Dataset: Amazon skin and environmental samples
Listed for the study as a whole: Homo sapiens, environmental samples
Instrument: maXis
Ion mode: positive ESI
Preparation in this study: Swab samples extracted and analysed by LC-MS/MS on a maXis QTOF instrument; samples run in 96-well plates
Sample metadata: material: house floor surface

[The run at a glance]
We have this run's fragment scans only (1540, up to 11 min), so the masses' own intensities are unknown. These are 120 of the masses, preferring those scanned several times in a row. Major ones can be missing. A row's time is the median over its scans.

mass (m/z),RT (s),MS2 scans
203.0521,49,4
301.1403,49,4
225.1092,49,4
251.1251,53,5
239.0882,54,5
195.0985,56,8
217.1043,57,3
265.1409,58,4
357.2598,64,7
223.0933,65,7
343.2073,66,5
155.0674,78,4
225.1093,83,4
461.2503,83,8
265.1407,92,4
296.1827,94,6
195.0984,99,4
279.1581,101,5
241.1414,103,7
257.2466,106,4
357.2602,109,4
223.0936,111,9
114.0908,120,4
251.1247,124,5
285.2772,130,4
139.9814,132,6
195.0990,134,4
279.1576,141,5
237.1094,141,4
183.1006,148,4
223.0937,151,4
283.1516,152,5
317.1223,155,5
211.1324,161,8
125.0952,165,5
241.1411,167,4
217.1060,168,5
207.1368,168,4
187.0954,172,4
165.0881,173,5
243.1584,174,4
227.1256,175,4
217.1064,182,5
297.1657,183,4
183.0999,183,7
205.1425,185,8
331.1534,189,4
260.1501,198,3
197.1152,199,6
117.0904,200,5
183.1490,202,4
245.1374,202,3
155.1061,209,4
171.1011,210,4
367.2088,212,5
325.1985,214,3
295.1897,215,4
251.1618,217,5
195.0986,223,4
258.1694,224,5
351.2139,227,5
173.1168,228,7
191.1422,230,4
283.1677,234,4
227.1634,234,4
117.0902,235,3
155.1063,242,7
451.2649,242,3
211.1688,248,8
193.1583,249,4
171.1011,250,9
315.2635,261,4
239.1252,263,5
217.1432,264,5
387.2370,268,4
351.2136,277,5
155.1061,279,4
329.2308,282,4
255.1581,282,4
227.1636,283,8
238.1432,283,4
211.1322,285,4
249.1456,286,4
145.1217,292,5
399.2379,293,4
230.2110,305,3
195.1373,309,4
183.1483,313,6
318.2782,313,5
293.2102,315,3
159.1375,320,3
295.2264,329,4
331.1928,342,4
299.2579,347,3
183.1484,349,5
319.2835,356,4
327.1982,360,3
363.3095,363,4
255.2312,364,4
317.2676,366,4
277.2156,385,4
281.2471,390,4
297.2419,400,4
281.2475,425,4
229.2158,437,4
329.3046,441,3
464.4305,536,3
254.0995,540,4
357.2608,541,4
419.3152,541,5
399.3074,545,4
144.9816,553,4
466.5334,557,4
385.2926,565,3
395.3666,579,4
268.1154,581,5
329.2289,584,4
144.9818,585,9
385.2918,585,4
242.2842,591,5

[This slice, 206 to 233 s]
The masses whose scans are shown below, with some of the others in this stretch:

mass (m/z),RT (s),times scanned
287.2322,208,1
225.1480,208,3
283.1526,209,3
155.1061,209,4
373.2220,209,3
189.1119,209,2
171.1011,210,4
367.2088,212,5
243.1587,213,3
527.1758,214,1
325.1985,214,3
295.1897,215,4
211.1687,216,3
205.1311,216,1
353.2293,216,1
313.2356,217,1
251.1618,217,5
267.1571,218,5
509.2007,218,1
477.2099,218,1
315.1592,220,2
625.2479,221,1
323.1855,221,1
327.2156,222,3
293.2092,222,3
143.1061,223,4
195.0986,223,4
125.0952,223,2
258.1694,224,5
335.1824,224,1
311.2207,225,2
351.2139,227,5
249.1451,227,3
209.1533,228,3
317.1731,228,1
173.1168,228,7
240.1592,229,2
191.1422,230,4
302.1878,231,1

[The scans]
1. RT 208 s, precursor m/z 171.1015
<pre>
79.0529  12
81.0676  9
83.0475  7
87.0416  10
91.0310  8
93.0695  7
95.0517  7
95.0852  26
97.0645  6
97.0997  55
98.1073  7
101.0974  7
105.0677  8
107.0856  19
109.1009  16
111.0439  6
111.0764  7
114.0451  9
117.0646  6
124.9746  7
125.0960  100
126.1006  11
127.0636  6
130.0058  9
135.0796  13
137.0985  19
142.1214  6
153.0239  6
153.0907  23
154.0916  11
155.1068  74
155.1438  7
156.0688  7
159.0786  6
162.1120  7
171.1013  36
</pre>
The ion is C9H15O3+. (p = 1.00).
Peak formulas, by exact mass: 93.0695 = C7H9+ (loss of C2H6O3); 95.0852 = C7H11+ (loss of C2H4O3); 97.0645 = C6H9O+ (loss of C3H6O2); 107.0856 = C8H11+ (loss of CH2O2 + H2O); 109.1009 = C8H13+ (loss of CH2O3); 111.0439 = C6H7O2+ (loss of C3H8O); 125.0960 = C8H13O+ (loss of CH2O2); 135.0796 = C9H11O+ (loss of 2 H2O); 153.0907 = C9H13O2+ (loss of H2O); 171.1013 = precursor

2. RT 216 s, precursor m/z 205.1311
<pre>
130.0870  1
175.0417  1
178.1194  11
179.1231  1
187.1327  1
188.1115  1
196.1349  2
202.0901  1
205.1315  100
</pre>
The ion is C10H18N2NaO+. (p = 0.94).
Peak formulas, by exact mass: 178.1194 = C9H17NNaO+ (loss of HCN); 205.1315 = precursor

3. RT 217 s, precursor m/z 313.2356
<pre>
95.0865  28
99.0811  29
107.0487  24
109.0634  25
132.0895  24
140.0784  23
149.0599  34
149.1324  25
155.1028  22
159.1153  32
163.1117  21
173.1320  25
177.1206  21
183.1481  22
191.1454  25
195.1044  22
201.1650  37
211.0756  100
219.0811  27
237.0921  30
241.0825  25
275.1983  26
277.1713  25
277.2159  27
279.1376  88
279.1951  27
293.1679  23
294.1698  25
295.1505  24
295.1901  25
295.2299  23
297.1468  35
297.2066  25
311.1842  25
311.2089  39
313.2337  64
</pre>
Low-mass fragments fit 149.1324 C11H17+, 99.0811 C6H11O+, 95.0865 C7H11+. Formula: undetermined. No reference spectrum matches.

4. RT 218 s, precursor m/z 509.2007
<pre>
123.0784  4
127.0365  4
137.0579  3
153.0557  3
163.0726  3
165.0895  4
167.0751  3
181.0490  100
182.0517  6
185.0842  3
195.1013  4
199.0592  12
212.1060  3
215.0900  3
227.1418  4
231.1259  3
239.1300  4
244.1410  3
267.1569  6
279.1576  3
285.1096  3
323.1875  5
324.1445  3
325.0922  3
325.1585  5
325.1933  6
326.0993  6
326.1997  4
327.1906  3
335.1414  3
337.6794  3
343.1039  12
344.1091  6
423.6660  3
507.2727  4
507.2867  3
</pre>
Best ion formula, uncertain: C25H33O11+. (p = 0.59).
Peak formulas, by exact mass: 181.0490 = C9H9O4+; 199.0592 = C9H11O5+; 323.1875 = C18H27O5+ (loss of C7H6O6); 325.1585 = C24H21O+; 343.1039 = C15H19O9+ (loss of C10H14O2)

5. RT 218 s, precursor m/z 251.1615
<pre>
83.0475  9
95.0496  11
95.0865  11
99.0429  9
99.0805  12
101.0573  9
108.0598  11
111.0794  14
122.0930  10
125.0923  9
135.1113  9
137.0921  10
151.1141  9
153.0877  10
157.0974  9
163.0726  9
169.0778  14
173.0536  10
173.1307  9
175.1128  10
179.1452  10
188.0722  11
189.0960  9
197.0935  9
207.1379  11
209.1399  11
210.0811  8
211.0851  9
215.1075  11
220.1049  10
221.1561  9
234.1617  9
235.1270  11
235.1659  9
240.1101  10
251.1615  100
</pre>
Best ion formula, uncertain: C13H24NaO3+. This scan alone may not settle the call.

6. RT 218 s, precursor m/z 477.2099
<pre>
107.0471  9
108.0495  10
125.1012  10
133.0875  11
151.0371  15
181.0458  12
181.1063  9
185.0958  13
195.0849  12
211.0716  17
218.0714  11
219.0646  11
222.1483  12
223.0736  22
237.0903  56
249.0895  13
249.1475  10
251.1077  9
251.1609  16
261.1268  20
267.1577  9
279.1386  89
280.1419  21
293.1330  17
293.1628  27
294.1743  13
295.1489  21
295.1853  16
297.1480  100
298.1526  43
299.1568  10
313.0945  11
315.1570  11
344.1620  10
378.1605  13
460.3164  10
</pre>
C25H33O9+; most likely C25H32O9 as [M+H]+. No structure assigned. This scan alone may not settle the call. (p = 0.87).
Peak formulas, by exact mass: 181.1063 = C7H17O5+; 185.0958 = C13H13O+; 218.0714 = C16H10O+•; 219.0646 = C12H11O4+; 237.0903 = C16H13O2+; 249.0895 = C17H13O2+; 249.1475 = C15H21O3+; 251.1077 = C17H15O2+; 261.1268 = C19H17O+; 267.1577 = C15H23O4+; 279.1386 = C19H19O2+ (loss of C6H14O7); 295.1489 = C23H19+; 297.1480 = C19H21O3+ (loss of C6H12O6); 315.1570 = C19H23O4+ (loss of C6H10O5); 344.1620 = C20H24O5+•

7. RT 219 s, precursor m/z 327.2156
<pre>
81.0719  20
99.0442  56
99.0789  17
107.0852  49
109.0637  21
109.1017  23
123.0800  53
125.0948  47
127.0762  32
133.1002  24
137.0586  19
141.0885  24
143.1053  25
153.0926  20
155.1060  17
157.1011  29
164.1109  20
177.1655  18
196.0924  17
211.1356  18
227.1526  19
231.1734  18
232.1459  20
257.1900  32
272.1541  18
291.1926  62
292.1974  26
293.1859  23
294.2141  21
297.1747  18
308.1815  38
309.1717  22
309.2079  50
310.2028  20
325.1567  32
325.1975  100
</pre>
The ion is C18H31O5+. This scan alone may not settle the call.

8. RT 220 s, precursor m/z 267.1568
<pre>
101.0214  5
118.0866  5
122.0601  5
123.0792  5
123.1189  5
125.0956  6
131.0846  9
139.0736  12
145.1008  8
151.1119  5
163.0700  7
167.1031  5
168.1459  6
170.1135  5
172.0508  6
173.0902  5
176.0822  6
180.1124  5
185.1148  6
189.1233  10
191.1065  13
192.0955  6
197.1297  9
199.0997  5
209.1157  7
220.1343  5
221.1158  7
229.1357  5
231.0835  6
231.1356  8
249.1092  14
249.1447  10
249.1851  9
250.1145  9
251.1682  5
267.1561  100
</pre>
Best ion formula, uncertain: C13H24NaO4+. This spectrum alone may not be enough to confirm it.

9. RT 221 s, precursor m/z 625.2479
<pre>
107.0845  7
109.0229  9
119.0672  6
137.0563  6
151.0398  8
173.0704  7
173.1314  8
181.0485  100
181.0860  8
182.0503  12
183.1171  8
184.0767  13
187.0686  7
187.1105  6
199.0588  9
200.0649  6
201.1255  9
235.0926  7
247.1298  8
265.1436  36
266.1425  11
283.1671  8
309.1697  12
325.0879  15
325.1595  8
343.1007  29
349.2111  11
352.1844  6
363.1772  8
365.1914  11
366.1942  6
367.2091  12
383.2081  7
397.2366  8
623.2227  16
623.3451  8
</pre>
Best ion formula, uncertain: C30H41O14+. (p = 0.57).
Chance of each structure for C30H40O14 [M+H]+: 0.38 COc1cc(C(=O)OCC2OC(OC3CC4(C)COC(C)(C3)C4(O)C=CC(C)=CC(=O)O)C(O)C(O)C2O)cc(OC)c1O; 0.62 something else
Peak formulas, by exact mass: 151.0398 = C8H7O3+; 173.1314 = C13H17+; 181.0485 = C9H9O4+; 181.0860 = C10H13O3+; 183.1171 = C14H15+; 265.1436 = C15H21O4+; 309.1697 = C17H25O5+; 325.0879 = C22H13O3+; 325.1595 = C24H21O+; 343.1007 = C15H19O9+; 365.1914 = C27H25O+; 383.2081 = C20H31O7+; 397.2366 = C25H33O4+

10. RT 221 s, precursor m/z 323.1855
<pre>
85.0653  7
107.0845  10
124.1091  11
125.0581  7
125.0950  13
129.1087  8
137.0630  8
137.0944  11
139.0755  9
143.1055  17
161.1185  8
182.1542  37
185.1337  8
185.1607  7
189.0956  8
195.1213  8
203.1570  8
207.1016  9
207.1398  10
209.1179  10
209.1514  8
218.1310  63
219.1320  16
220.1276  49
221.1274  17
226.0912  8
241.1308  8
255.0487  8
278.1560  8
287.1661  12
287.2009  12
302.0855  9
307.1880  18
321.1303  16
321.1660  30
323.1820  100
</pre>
Low-mass fragments fit 85.0653 C5H9O+. Formula: undetermined. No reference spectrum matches.

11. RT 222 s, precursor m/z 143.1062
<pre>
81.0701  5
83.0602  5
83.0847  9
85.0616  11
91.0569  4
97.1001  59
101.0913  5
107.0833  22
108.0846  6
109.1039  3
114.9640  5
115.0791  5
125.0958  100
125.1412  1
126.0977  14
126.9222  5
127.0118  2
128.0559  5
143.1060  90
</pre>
The ion is C8H15O2+. This scan alone may not settle the call.

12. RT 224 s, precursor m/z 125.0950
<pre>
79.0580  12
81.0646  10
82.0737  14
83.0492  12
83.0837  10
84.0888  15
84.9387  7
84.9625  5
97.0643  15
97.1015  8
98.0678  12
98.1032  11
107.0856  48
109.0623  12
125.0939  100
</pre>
Mass differences fit C2H4 to 97.0643, C2H2O to 83.0837. Low-mass fragments fit 107.0856 C8H11+, 97.1015 C7H13+. Formula: undetermined. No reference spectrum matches.

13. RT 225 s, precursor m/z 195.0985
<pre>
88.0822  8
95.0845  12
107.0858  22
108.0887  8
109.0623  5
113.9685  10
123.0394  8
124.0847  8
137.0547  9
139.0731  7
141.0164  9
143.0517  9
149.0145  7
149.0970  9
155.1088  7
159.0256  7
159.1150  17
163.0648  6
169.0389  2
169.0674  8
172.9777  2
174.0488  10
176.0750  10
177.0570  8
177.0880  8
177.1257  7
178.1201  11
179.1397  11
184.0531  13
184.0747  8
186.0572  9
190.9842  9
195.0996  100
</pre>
Mass differences fit H2O to 177.0880. Formula: undetermined. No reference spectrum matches.

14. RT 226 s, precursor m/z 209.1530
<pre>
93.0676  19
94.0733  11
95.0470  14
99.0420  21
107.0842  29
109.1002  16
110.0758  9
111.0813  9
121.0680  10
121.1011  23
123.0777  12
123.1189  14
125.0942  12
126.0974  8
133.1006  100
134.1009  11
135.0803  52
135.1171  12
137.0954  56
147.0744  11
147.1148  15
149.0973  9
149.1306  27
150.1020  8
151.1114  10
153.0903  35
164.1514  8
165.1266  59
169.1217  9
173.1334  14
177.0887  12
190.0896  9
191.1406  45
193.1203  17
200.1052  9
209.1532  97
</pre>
Best ion formula, uncertain: C13H21O2+. This scan alone may not settle the call. (p = 0.86).
Peak formulas, by exact mass: 109.1002 = C8H13+ (loss of C5H8O2); 111.0813 = C7H11O+ (loss of C6H10O); 121.1011 = C9H13+ (loss of C4H8O2); 133.1006 = C10H13+ (loss of C3H8O2); 135.0803 = C9H11O+ (loss of C4H10O); 135.1171 = C10H15+ (loss of C3H6O2); 137.0954 = C9H13O+ (loss of C4H8O); 151.1114 = C10H15O+ (loss of C3H6O); 153.0903 = C9H13O2+ (loss of C4H8); 165.1266 = C11H17O+ (loss of C2H4O); 169.1217 = C10H17O2+ (loss of C3H4); 173.1334 = C13H17+ (loss of 2 H2O); 209.1532 = precursor

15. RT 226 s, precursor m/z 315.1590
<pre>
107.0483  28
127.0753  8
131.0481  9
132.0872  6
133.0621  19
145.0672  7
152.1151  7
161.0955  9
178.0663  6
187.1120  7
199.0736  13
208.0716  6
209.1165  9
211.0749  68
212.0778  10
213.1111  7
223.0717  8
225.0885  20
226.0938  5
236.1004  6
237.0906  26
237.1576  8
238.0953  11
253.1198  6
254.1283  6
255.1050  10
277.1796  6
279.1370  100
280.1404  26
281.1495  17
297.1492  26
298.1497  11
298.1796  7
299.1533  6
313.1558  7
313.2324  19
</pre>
C19H23O4+; most likely C19H22O4 as [M+H]+. No structure assigned. (p = 0.79).
Chance of each structure for C19H22O4 [M+H]+: 0.08 Oc1ccc2cc1-c1cc(ccc1O)CCC(O)CC(O)CC2; 0.04 Oc1ccc2cc1Oc1ccc(cc1)C(O)CC(O)CCCC2; 0.03 C=CCc1cc(-c2cc(CC(O)CO)ccc2OC)ccc1O; 0.85 something else
Peak formulas, by exact mass: 107.0483 = C7H7O+; 127.0753 = C7H11O2+ (loss of C12H12O2); 131.0481 = C9H7O+ (loss of C10H16O3); 161.0955 = C11H13O+ (loss of C8H10O3); 187.1120 = C13H15O+ (loss of C6H8O3); 209.1165 = C12H17O3+ (loss of C7H6O); 211.0749 = C14H11O2+ (loss of C5H12O2); 213.1111 = C11H17O4+ (loss of C8H6); 237.0906 = C16H13O2+; 279.1370 = C19H19O2+ (loss of 2 H2O); 297.1492 = C19H21O3+ (loss of H2O)

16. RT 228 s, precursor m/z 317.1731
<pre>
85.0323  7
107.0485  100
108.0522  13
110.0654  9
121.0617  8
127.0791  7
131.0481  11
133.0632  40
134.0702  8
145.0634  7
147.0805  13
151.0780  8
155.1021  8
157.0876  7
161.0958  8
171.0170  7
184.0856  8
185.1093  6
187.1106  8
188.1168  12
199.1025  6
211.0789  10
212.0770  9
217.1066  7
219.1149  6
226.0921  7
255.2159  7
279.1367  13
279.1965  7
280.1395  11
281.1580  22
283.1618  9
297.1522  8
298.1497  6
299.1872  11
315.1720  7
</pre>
Best ion formula, uncertain: C17H26NaO4+. (p = 0.54).
Peak formulas, by exact mass: 107.0485 = C7H7O+; 121.0617 = C6H10NaO+ (loss of C11H16O3); 131.0481 = C9H7O+; 133.0632 = C7H10NaO+ (loss of C10H16O3); 145.0634 = C8H10NaO+ (loss of C9H16O3); 147.0805 = C10H11O+ (loss of C7H15NaO3); 161.0958 = C11H13O+ (loss of C6H13NaO3); 187.1106 = C13H15O+

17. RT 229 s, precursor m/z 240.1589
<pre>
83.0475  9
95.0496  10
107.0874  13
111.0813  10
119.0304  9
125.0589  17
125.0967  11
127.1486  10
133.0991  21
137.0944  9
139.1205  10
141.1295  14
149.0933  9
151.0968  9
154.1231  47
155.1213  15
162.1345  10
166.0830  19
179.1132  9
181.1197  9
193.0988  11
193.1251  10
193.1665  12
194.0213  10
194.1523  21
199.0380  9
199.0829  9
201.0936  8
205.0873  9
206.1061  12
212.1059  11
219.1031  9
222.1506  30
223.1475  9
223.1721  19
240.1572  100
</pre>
Mass differences fit CH2O2 to 194.1523. Low-mass fragments fit 154.1231 C9H16NO+, 127.1486 C9H19+, 125.0967 C8H13O+, 111.0813 C7H11O+, 95.0496 C6H7O+. Formula: undetermined. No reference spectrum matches.

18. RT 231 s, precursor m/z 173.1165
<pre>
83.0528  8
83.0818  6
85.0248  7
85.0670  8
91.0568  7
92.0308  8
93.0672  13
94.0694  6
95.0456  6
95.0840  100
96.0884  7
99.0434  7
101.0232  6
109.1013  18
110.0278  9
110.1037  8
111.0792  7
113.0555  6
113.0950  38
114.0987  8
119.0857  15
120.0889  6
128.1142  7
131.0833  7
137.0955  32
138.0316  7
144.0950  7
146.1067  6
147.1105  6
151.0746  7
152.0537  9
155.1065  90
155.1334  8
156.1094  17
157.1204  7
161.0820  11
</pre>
The ion is C9H17O3+. This scan alone may not settle the call.

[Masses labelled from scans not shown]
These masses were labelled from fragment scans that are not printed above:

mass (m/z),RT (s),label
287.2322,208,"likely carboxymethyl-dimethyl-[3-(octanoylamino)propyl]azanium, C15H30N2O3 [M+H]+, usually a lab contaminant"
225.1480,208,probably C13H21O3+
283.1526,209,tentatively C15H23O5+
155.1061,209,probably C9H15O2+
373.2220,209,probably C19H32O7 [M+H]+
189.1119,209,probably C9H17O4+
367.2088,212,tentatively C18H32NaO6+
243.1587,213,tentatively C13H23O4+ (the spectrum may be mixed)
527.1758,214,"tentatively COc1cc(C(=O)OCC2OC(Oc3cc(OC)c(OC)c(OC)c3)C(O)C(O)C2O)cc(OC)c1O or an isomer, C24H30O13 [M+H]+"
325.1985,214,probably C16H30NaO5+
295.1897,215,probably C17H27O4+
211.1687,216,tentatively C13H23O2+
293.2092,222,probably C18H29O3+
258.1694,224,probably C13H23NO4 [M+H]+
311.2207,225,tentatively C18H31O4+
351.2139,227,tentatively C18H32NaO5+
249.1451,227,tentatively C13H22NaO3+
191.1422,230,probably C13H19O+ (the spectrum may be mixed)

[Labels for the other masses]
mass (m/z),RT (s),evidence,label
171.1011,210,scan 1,C9H15O3+
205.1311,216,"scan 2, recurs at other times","C10H18N2NaO+ (perhaps background, or a peak's tail)"
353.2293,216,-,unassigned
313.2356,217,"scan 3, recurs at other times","unassigned (perhaps background, or a peak's tail)"
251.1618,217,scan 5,tentatively C13H24NaO3+
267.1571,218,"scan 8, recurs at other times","tentatively C13H24NaO4+ (perhaps background, or a peak's tail)"
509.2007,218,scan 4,tentatively C25H33O11+
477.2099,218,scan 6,probably C25H32O9 [M+H]+
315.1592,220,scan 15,probably C19H22O4 [M+H]+
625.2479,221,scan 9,tentatively C30H41O14+
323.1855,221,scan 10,unassigned
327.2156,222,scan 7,probably C18H31O5+
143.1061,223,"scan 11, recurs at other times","probably C8H15O2+ (perhaps background, or a peak's tail)"
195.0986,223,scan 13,unassigned
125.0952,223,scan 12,unassigned
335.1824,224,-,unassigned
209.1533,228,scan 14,tentatively C13H21O2+
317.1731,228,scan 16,tentatively C17H26NaO4+
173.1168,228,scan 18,probably C9H17O3+
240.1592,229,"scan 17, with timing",probably [M+H-H2O]+ of the molecule that gives 258.1694 (C13H23NO4)
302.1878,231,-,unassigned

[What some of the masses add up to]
- At 224 s, 2 masses probably come from one molecule, C13H23NO4: 258.1694 [M+H]+ and 240.1592 [M+H-H2O]+.